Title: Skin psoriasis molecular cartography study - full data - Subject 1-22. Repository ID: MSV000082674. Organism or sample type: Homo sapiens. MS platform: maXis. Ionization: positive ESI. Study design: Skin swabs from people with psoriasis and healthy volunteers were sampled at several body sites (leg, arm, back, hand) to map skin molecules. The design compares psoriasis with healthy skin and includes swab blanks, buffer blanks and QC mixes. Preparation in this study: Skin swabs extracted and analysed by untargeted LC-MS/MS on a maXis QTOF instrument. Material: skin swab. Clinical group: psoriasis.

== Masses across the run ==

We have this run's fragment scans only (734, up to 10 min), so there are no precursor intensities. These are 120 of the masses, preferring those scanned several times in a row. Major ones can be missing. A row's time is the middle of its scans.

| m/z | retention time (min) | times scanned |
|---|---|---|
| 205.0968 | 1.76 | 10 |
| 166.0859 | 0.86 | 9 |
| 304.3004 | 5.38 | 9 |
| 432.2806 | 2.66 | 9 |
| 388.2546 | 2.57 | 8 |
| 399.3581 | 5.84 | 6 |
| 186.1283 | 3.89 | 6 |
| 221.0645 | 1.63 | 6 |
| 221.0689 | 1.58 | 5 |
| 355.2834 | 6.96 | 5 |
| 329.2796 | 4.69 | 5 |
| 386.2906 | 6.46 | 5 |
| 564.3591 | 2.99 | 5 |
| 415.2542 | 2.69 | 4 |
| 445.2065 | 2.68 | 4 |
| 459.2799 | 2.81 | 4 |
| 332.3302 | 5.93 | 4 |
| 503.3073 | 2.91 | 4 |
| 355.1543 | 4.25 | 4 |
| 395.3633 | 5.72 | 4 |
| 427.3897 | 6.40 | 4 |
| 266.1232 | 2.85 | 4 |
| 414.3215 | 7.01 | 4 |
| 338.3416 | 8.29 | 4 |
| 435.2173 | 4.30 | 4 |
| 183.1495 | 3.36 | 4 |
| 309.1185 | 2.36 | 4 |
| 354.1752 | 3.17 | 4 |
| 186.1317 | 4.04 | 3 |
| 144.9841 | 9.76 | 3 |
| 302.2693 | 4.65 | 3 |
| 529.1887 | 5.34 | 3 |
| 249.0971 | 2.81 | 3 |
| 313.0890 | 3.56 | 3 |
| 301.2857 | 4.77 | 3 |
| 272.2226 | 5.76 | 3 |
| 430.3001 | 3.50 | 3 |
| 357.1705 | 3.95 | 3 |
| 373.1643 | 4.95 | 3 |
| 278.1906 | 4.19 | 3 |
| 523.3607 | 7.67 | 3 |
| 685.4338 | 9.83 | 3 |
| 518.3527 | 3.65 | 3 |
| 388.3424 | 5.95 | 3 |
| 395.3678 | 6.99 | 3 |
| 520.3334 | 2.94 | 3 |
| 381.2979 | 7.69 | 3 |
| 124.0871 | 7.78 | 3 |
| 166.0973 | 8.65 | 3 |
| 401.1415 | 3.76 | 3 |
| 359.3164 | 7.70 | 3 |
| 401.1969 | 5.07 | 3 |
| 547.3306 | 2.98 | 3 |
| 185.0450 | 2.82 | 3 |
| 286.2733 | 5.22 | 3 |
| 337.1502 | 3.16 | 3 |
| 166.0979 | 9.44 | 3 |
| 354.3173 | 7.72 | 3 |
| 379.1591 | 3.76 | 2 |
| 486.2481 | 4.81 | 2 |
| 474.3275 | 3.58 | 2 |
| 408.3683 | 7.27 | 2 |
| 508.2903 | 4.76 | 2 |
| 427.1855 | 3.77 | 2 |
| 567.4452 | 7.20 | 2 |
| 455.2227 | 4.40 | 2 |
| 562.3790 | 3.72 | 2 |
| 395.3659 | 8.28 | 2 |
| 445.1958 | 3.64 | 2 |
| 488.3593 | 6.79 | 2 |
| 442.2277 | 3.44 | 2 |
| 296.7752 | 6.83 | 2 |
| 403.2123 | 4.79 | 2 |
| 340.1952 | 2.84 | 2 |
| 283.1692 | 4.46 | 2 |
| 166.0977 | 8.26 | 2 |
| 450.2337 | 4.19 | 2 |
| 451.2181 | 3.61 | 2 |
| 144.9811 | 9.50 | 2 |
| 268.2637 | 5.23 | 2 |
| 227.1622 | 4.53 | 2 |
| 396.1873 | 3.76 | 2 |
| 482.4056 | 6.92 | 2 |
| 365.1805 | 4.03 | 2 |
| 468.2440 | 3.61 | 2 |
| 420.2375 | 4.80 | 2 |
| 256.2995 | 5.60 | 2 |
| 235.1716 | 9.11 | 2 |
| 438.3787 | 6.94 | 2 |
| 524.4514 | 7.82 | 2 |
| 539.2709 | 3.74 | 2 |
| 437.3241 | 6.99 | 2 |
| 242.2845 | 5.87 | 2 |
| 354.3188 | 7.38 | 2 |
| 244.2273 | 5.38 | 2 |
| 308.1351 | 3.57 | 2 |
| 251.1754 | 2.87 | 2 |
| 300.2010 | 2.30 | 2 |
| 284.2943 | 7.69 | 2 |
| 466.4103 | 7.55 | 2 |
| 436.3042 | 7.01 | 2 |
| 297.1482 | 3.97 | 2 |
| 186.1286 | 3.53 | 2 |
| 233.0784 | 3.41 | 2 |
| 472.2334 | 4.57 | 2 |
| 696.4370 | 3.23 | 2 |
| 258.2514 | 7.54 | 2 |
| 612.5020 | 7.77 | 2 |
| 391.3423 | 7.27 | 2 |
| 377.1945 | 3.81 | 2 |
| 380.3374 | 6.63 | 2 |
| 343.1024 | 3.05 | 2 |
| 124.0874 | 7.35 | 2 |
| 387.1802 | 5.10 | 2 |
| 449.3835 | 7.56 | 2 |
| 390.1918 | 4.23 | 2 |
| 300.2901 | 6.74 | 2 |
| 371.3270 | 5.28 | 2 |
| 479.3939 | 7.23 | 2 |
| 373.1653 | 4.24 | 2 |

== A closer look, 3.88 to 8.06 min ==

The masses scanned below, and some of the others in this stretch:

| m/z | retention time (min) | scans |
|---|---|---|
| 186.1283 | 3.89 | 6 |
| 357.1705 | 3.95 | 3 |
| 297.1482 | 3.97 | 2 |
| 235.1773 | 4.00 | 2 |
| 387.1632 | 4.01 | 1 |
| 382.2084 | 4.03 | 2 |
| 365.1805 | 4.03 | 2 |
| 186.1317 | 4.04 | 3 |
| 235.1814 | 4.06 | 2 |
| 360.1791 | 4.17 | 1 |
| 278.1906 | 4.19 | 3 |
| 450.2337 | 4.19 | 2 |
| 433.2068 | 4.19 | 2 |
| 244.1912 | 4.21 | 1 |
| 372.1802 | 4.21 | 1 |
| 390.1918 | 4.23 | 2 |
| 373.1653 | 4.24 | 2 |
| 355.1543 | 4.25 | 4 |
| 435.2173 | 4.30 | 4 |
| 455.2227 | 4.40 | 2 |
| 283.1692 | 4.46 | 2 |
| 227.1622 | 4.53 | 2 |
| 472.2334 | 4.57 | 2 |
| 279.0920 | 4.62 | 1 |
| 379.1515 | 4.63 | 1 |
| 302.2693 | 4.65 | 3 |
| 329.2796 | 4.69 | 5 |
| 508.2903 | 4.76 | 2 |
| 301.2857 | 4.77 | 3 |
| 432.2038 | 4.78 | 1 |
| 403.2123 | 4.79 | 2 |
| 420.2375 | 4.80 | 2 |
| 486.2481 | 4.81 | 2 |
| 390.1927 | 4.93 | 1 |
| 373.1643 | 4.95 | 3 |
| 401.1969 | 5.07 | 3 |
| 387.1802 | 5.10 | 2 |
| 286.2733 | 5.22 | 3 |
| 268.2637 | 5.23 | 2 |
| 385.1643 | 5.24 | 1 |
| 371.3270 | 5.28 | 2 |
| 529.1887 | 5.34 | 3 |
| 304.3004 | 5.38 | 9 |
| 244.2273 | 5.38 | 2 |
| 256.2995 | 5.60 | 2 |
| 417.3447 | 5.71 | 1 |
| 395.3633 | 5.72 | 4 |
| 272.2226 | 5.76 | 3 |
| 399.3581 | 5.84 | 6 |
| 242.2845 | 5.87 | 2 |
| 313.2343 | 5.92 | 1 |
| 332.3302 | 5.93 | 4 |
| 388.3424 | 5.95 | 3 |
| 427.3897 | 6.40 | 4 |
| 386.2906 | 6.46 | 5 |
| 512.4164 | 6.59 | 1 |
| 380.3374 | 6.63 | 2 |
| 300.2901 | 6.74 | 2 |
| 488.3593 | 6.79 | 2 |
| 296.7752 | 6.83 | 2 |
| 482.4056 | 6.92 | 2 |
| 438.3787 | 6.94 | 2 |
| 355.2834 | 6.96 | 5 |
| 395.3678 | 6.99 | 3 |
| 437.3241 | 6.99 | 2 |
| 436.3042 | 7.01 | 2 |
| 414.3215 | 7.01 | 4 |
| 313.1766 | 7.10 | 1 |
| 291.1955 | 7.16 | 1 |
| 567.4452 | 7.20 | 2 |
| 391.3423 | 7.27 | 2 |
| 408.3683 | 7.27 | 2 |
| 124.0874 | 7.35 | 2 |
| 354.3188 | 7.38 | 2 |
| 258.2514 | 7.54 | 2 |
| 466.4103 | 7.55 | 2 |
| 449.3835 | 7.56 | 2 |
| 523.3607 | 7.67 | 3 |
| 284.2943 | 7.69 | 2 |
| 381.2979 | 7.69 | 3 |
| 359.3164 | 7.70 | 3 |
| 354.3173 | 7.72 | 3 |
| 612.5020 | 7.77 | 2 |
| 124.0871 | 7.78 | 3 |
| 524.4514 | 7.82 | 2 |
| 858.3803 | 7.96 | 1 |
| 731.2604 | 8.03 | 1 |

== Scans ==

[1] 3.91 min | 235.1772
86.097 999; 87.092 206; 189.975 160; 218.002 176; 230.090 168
Fragments with one fitting formula: 87.092 C4H11N2+, 86.097 C5H12N+. Often a marker: 86.097 (leucine or isoleucine immonium); isomers are possible.

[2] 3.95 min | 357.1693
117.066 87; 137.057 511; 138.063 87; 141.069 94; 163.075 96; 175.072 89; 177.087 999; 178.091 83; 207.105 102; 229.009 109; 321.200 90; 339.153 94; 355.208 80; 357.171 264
The ion is C21H25O5+. Some main peaks are unassigned, so the spectrum may be mixed.

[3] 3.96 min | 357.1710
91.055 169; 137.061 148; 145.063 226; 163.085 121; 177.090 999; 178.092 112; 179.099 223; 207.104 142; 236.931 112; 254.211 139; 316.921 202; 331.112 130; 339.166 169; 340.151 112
Ion formula probably C21H25O5+.

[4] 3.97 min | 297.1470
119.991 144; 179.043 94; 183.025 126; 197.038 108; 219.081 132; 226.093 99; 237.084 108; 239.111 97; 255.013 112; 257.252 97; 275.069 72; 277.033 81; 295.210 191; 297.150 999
The ion is C19H21O3+. This scan alone may not settle the call.

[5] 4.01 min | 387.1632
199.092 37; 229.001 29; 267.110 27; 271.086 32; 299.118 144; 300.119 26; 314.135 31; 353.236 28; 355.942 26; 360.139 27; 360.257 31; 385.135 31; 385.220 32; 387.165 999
The ion is C16H28NaO9+. This scan alone may not settle the call.

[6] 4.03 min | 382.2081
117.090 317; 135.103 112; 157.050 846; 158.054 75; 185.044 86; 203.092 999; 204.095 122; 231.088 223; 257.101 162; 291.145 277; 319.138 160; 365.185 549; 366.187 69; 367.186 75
Likely formula C16H28O9 ([M+NH4]+, ion C16H32NO9+).
Annotated peaks:
- m/z 117.090 C6H13O2+
- m/z 157.050 C7H9O4+
- m/z 185.044 C8H9O5+
- m/z 203.092 C9H15O5+
- m/z 291.145 C13H23O7+ (loss of C3H9NO2)
- m/z 319.138 C14H23O8+

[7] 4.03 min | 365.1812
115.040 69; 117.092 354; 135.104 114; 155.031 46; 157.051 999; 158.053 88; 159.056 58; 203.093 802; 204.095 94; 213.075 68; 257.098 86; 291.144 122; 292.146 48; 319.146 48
Comes out with scan 6, and the two masses fit one molecule, C16H28O9, as [M+NH4]+ there and [M+H]+ here. So this ion is probably C16H29O9+.
Annotated peaks:
- m/z 115.040 C5H7O3+
- m/z 117.092 C6H13O2+
- m/z 203.093 C9H15O5+
- m/z 291.144 C13H23O7+ (loss of C3H6O2)

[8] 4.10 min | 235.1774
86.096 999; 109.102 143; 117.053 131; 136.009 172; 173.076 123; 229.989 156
Fragments with one fitting formula: 109.102 C8H13+, 86.096 C5H12N+. Often a marker: 86.096 (leucine or isoleucine immonium); isomers are possible.

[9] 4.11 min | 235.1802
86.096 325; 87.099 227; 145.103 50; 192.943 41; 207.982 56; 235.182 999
Likely formula C14H22N2O ([M+H]+, ion C14H23N2O+).

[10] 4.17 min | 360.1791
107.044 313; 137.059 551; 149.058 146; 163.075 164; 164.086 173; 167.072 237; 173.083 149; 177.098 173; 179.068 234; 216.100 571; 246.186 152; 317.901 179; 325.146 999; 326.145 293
Ion formula probably C20H26NO5+.
Annotated peaks:
- m/z 137.059 C8H9O2+
- m/z 163.075 C10H11O2+
- m/z 167.072 C12H9N+•
- m/z 173.083 C11H11NO+•
- m/z 246.186 C16H24NO+
- m/z 325.146 C20H21O4+ (loss of H2O + NH3)

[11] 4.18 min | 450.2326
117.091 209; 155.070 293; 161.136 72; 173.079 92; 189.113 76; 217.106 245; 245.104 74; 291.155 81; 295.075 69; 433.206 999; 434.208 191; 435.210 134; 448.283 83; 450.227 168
[M+NH4]+ of C20H32O10; best candidate, uncertain: 1,4,7,14,17,20-hexaoxacyclohexacosane-8,13,21,26-tetrone, O=C1CCCCC(=O)OCCOCCOC(=O)CCCCC(=O)OCCOCCO1. This scan alone may not settle the call.
Annotated peaks:
- m/z 117.091 C6H13O2+
- m/z 155.070 C8H11O3+
- m/z 189.113 C9H17O4+
- m/z 217.106 C10H17O5+
- m/z 245.104 C11H17O6+
- m/z 433.206 C20H33O10+ (loss of NH3)
Possible structures for C20H32O10 [M+NH4]+ (probability):
- 1,4,7,14,17,20-hexaoxacyclohexacosane-8,13,21,26-tetrone, O=C1CCCCC(=O)OCCOCCOC(=O)CCCCC(=O)OCCOCCO1, p=68%
- other, p=32%

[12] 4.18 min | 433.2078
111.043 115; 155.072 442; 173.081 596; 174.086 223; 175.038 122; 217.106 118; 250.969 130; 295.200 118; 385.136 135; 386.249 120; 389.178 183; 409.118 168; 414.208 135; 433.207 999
Elutes with scan 11, and together they fit one molecule, C20H32O10, as [M+NH4]+ there and [M+H]+ here. That would make the ion C20H33O10+.

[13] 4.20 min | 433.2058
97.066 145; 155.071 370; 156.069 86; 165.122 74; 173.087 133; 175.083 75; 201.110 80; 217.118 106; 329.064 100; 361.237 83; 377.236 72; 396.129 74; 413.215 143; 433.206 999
Elutes with scan 11, and together they fit one molecule, C20H32O10, as [M+NH4]+ there and [M+H]+ here. So this ion is probably C20H33O10+.

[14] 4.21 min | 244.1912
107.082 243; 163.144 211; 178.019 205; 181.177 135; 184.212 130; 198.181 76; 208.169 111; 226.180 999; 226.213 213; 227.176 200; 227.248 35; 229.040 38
The ion is C13H26NO3+.

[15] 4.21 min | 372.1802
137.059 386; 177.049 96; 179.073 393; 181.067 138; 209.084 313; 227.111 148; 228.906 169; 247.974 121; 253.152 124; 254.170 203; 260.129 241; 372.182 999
Ion formula probably C21H26NO5+.
Annotated peaks:
- m/z 137.059 C8H9O2+
- m/z 179.073 C13H9N+•
- m/z 209.084 C14H11NO+•
- m/z 260.129 C15H18NO3+
- m/z 372.182 C21H26NO5+ (precursor)

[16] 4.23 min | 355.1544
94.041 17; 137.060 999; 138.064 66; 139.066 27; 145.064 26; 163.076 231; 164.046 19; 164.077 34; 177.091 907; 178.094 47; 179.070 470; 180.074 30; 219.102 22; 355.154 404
[M+H-H2O]+ of C21H24O6; best candidate, uncertain: Tetrahydrocurcumin, COc1cc(CCC(=O)CC(=O)CCc2ccc(O)c(OC)c2)ccc1O.
Annotated peaks:
- m/z 137.060 C8H9O2+
- m/z 163.076 C10H11O2+
- m/z 177.091 C11H13O2+
- m/z 179.070 C10H11O3+
- m/z 355.154 C21H23O5+ (precursor)
Possible structures for C21H24O6 [M+H-H2O]+ (probability):
- Tetrahydrocurcumin, COc1cc(CCC(=O)CC(=O)CCc2ccc(O)c(OC)c2)ccc1O, p=64%
- 1,7-bis(3-hydroxy-4-methoxyphenyl)heptane-3,5-dione, COc1ccc(CCC(=O)CC(=O)CCc2ccc(OC)c(O)c2)cc1O, p=11%
- COc1ccc(CCC(=O)CC(=O)CCc2ccc(O)c(OC)c2)cc1O, p=11%
- COc1cc(CCC(=O)CC(=O)CCc2ccc(O)c(CO)c2)ccc1O, p=4%
- other, p=10%

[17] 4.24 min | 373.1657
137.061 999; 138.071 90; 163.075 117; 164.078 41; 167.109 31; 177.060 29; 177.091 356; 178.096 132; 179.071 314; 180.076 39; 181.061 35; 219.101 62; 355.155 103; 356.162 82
Appears at about the same time as scan 16, and the two masses fit one molecule, C21H24O6, as [M+H-H2O]+ there and [M+H]+ here. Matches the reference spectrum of Tetrahydrocurcumin. Formula C21H24O6, ion [M+H]+, structure COc1cc(CCC(=O)CC(=O)CCc2ccc(O)c(OC)c2)ccc1O.
Annotated peaks:
- m/z 137.061 C8H9O2+ from *Cc1ccc(O)c(OC)c1
- m/z 163.075 C10H11O2+
- m/z 177.091 C11H13O2+
- m/z 179.071 C10H11O3+ from *C(=O)CCc1ccc(O)c(OC)c1
- m/z 219.101 C13H15O3+
- m/z 355.155 C21H23O5+ (loss of H2O)

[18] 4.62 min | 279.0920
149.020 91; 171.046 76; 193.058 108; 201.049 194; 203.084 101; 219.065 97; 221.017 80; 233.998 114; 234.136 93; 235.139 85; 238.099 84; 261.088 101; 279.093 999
Ion formula probably C18H16OP+.

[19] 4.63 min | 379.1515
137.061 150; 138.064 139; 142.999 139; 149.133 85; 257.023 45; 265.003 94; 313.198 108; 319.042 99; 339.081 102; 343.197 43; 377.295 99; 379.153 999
Ion formula probably C21H24NaO5+. Another ion of the same compound would help confirm this.

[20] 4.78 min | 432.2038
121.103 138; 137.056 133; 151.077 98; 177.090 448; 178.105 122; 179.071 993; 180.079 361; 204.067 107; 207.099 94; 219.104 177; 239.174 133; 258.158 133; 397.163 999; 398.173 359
Ion formula probably C23H30NO7+. This scan alone may not settle the call.
Annotated peaks:
- m/z 177.090 C11H13O2+
- m/z 179.071 C10H11O3+
- m/z 180.079 C13H10N+
- m/z 204.067 C11H10NO3+
- m/z 219.104 C16H13N+•
- m/z 397.163 C23H25O6+ (loss of H2O + NH3)
- m/z 398.173 C23H26O6+•

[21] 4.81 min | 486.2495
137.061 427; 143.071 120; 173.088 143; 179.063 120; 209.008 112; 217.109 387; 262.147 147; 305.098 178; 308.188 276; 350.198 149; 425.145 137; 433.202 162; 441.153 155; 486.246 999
Fragments with one fitting formula: 143.071 C7H11O3+, 137.061 C8H9O2+.

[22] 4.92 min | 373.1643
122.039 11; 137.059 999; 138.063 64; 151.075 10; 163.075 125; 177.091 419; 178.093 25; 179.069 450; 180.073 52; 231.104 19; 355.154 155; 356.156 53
[M+H]+, C21H24O6, COc1cc(CCC(=O)CC(=O)CCc2ccc(O)c(OC)c2)ccc1O, Tetrahydrocurcumin [level 2].
Annotated peaks:
- m/z 137.059 C8H9O2+ from *Cc1ccc(O)c(OC)c1
- m/z 163.075 C10H11O2+
- m/z 177.091 C11H13O2+
- m/z 179.069 C10H11O3+ from *C(=O)CCc1ccc(O)c(OC)c1
- m/z 355.154 C21H23O5+ (loss of H2O)

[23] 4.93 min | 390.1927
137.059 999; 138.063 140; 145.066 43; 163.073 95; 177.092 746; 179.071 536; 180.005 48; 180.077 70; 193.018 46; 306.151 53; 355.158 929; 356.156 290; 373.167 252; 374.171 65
Elutes with scan 22, and together they fit one molecule, C21H24O6, as [M+H]+ there and [M+NH4]+ here. [M+NH4]+ of C21H24O6; best candidate, uncertain: Tetrahydrocurcumin, COc1cc(CCC(=O)CC(=O)CCc2ccc(O)c(OC)c2)ccc1O.
Annotated peaks:
- m/z 137.059 C8H9O2+
- m/z 177.092 C11H13O2+
- m/z 179.071 C10H11O3+
- m/z 306.151 C20H20NO2+
- m/z 373.167 C21H25O6+ (loss of NH3)
Possible structures for C21H24O6 [M+NH4]+ (probability):
- Tetrahydrocurcumin, COc1cc(CCC(=O)CC(=O)CCc2ccc(O)c(OC)c2)ccc1O, p=63%
- COc1ccc(CCC(=O)CC(=O)CCc2ccc(O)c(OC)c2)cc1O, p=13%
- 1,7-bis(3-hydroxy-4-methoxyphenyl)heptane-3,5-dione, COc1ccc(CCC(=O)CC(=O)CCc2ccc(OC)c(O)c2)cc1O, p=9%
- COc1cc(CCC(=O)CC(=O)CCc2ccc(O)c(CO)c2)ccc1O, p=3%
- other, p=12%

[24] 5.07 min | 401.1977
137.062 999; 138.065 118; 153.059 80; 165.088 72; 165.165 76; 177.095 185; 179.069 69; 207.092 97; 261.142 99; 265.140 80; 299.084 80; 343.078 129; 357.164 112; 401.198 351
The ion is C23H29O6+. This scan alone may not settle the call. Some main peaks are unassigned, so the spectrum may be mixed.

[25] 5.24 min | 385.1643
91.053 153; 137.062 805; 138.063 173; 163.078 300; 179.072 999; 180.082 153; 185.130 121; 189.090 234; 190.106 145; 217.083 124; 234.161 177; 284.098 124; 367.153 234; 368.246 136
Likely formula C22H24O6 ([M+H]+, ion C22H25O6+). Some main peaks are unassigned, so the spectrum may be mixed.

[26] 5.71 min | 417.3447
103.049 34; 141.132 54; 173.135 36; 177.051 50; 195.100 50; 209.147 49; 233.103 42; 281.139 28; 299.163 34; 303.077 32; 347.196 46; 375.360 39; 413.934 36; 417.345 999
The ion is C24H46N2NaO2+. Another ion of the same compound would help confirm this.

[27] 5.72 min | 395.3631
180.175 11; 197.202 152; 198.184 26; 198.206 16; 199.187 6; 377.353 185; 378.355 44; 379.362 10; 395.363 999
The ion is C24H47N2O2+.
Annotated peaks:
- m/z 180.175 C12H22N+
- m/z 197.202 C12H25N2+
- m/z 198.184 C12H24NO+
- m/z 377.353 C24H45N2O+ (loss of H2O)
- m/z 395.363 C24H47N2O2+ (precursor)
Possible structures for C24H46N2O2 [M+H]+ (probability):
- 1,14-diazacyclohexacosane-2,15-dione, O=C1CCCCCCCCCCCNC(=O)CCCCCCCCCCCN1, p=21%
- other, p=79%

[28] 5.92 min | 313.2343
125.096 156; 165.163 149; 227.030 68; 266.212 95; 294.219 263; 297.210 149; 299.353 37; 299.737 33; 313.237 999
Likely formula C16H34O4 ([M+Na]+, ion C16H34NaO4+). Another ion of the same compound would help confirm this.
Annotated peaks:
- m/z 125.096 C8H13O+
- m/z 165.163 C12H21+
- m/z 313.237 C16H34NaO4+ (precursor)

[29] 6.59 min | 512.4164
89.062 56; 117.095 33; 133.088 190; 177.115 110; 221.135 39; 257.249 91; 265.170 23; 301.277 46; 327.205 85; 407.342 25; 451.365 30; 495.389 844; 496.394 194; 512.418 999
The ion is C26H58NO8+.
Annotated peaks:
- m/z 177.115 C11H15NO+•
- m/z 257.249 C16H33O2+
- m/z 495.389 C26H55O8+ (loss of NH3)
- m/z 512.418 C26H58NO8+ (precursor)

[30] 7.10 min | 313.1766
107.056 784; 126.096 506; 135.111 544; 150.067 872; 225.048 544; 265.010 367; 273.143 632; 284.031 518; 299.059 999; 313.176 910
The ion is C18H26NaO3+. Another ion of the same compound would help confirm this.

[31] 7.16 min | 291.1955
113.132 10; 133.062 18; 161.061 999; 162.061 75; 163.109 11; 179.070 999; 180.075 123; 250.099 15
Octinoxate, CCCCC(CC)COC(=O)C=Cc1ccc(OC)cc1; C18H26O3, [M+H]+. No standard was run. Likely class: Cinnamic acids and derivatives.
Annotated peaks:
- m/z 161.061 C10H9O2+ from *C(=O)C=Cc1ccc(OC)cc1
- m/z 179.070 C10H11O3+ from *OC(=O)C=Cc1ccc(OC)cc1
Possible structures for C18H26O3 [M+H]+ (probability):
- Octinoxate, CCCCC(CC)COC(=O)C=Cc1ccc(OC)cc1, p=100%
- other, p=0%

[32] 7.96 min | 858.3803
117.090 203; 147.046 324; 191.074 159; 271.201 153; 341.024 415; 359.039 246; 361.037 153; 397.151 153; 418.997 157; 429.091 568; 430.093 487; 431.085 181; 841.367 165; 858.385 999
Unknown.

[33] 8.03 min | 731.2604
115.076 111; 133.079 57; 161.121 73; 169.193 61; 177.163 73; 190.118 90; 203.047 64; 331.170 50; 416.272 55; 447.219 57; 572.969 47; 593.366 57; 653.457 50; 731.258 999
Fragments with one fitting formula: 115.076 C6H11O2+.

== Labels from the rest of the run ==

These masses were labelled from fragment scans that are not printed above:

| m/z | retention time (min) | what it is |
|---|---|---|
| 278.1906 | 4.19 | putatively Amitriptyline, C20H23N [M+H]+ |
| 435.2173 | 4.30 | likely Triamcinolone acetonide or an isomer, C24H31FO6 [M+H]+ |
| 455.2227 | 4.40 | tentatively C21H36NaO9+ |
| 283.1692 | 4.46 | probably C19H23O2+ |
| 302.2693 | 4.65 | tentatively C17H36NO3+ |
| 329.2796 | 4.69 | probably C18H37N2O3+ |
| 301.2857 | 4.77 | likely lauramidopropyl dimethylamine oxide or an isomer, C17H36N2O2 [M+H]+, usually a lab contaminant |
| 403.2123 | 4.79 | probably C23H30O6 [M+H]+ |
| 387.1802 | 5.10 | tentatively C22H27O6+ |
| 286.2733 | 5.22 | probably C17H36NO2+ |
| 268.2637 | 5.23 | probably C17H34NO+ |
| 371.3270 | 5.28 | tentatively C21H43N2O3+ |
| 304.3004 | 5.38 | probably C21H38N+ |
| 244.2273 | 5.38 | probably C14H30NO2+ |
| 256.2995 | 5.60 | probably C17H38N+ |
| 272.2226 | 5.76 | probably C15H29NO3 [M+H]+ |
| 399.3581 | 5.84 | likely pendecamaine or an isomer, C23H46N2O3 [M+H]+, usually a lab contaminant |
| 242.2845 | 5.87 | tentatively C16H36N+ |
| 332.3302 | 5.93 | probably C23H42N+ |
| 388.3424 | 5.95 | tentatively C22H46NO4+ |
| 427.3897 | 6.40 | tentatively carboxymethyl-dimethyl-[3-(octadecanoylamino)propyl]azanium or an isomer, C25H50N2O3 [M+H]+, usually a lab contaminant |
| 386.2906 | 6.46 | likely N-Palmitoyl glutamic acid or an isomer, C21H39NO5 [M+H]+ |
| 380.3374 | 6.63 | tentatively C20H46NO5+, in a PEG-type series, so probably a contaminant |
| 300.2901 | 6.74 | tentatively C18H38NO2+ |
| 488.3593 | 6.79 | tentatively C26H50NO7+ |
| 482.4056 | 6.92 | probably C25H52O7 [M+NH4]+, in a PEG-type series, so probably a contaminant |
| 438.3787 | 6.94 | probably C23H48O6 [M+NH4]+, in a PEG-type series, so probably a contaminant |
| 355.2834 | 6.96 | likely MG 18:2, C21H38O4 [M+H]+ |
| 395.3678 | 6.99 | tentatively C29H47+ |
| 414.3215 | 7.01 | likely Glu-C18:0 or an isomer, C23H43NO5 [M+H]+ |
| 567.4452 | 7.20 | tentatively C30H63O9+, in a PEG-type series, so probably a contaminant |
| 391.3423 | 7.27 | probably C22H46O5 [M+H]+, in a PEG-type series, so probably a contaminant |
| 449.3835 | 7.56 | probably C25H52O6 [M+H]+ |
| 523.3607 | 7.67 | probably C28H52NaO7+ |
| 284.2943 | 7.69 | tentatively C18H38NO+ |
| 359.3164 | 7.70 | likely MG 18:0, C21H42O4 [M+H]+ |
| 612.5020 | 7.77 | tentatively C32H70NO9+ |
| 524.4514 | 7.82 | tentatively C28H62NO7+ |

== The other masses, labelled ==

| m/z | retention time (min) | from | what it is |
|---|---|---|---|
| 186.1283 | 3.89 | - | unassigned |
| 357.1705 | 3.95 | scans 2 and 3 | probably C21H25O5+ (the spectrum may be mixed) |
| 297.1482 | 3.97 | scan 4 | probably C19H21O3+ |
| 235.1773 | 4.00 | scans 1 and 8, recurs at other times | unassigned (perhaps background, or a peak's tail) |
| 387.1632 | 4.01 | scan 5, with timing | probably [M+Na]+ of the molecule that gives 382.2084 (C16H28O9) |
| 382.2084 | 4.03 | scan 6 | probably C16H28O9 [M+NH4]+ |
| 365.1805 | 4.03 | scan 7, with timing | probably [M+H]+ of the molecule that gives 382.2084 (C16H28O9) |
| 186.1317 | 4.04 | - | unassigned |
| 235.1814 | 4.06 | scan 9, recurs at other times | probably C14H22N2O [M+H]+ (perhaps background, or a peak's tail) |
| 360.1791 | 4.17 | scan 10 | tentatively C20H26NO5+ |
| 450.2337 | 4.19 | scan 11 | tentatively 1,4,7,14,17,20-hexaoxacyclohexacosane-8,13,21,26-tetrone, C20H32O10 [M+NH4]+, usually a lab contaminant |
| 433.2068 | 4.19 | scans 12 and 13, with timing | probably [M+H]+ of the molecule that gives 450.2337 (C20H32O10), usually a lab contaminant |
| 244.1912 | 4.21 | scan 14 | probably C13H26NO3+ |
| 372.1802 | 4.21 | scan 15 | tentatively C21H26NO5+ |
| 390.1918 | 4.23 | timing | probably [M+NH4]+ of the molecule that gives 373.1653 (putatively Tetrahydrocurcumin) |
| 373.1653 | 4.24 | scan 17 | putatively Tetrahydrocurcumin, C21H24O6 [M+H]+ |
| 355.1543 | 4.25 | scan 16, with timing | probably [M+H-H2O]+ of the molecule that gives 373.1653 (putatively Tetrahydrocurcumin) |
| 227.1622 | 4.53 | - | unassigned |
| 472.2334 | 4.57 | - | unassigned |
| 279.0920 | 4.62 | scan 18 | tentatively C18H16OP+ |
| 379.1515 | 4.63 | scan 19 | tentatively C21H24NaO5+ |
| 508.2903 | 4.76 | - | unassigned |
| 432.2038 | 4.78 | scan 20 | tentatively C23H30NO7+ |
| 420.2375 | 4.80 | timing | probably [M+NH4]+ of the molecule that gives 403.2123 (C23H30O6) |
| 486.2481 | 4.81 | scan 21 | unassigned |
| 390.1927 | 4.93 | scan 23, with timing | probably [M+NH4]+ of the molecule that gives 373.1643 (putatively Tetrahydrocurcumin) |
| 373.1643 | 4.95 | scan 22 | putatively Tetrahydrocurcumin, C21H24O6 [M+H]+ |
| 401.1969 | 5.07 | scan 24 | probably C23H29O6+ (the spectrum may be mixed) |
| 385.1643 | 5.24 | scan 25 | probably C22H24O6 [M+H]+ (the spectrum may be mixed) |
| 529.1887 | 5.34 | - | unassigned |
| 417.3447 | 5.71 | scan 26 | probably C24H46N2NaO2+ |
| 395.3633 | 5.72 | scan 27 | C24H47N2O2+ |
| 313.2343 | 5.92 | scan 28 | probably C16H34O4 [M+Na]+ |
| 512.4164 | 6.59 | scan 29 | C26H58NO8+, in a PEG-type series, so probably a contaminant |
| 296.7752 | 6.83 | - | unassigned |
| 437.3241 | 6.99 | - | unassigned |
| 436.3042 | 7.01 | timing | probably [M+Na]+ of the molecule that gives 414.3215 (likely Glu-C18:0 or an isomer) |
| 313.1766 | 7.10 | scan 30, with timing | probably [M+Na]+ of the molecule that gives 291.1955 (Octinoxate), usually a lab contaminant |
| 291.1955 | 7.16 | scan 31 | Octinoxate, C18H26O3 [M+H]+, usually a lab contaminant |
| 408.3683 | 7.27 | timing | probably [M+NH4]+ of the molecule that gives 391.3423 (C22H46O5), in a PEG-type series, so probably a contaminant |
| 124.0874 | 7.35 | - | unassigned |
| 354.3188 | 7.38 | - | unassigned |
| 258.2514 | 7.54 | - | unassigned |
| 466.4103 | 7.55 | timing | probably [M+NH4]+ of the molecule that gives 449.3835 (C25H52O6) |
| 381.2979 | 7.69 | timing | probably [M+Na]+ of the molecule that gives 359.3164 (likely MG 18:0) |
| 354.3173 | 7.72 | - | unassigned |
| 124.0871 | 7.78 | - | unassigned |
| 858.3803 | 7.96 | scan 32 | unassigned |
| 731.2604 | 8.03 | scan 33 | unassigned |

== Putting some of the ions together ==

- At 4.03 min, 3 masses probably come from one molecule, C16H28O9: 382.2084 [M+NH4]+, 365.1805 [M+H]+ and 387.1632 [M+Na]+.
- At 4.19 min, 2 masses probably come from one molecule, tentatively 1,4,7,14,17,20-hexaoxacyclohexacosane-8,13,21,26-tetrone (C20H32O10), usually a lab contaminant: 450.2337 [M+NH4]+ and 433.2068 [M+H]+.
- At 4.24 min, 3 masses probably come from one molecule, putatively Tetrahydrocurcumin (C21H24O6): 373.1653 [M+H]+, 390.1918 [M+NH4]+ and 355.1543 [M+H-H2O]+.
- At 4.79 min, 2 masses probably come from one molecule, C23H30O6: 403.2123 [M+H]+ and 420.2375 [M+NH4]+.
- At 4.95 min, 2 masses probably come from one molecule, putatively Tetrahydrocurcumin (C21H24O6): 373.1643 [M+H]+ and 390.1927 [M+NH4]+.
- At 7.01 min, 2 masses probably come from one molecule, likely Glu-C18:0 or an isomer (C23H43NO5): 414.3215 [M+H]+ and 436.3042 [M+Na]+.
- At 7.16 min, 2 masses probably come from one molecule, Octinoxate (C18H26O3), usually a lab contaminant: 291.1955 [M+H]+ and 313.1766 [M+Na]+.
- At 7.27 min, 2 masses probably come from one molecule, C22H46O5, in a PEG-type series, so probably a contaminant: 391.3423 [M+H]+ and 408.3683 [M+NH4]+.
- At 7.56 min, 2 masses probably come from one molecule, C25H52O6: 449.3835 [M+H]+ and 466.4103 [M+NH4]+.
- At 7.70 min, 2 masses probably come from one molecule, likely MG 18:0 (C21H42O4): 359.3164 [M+H]+ and 381.2979 [M+Na]+.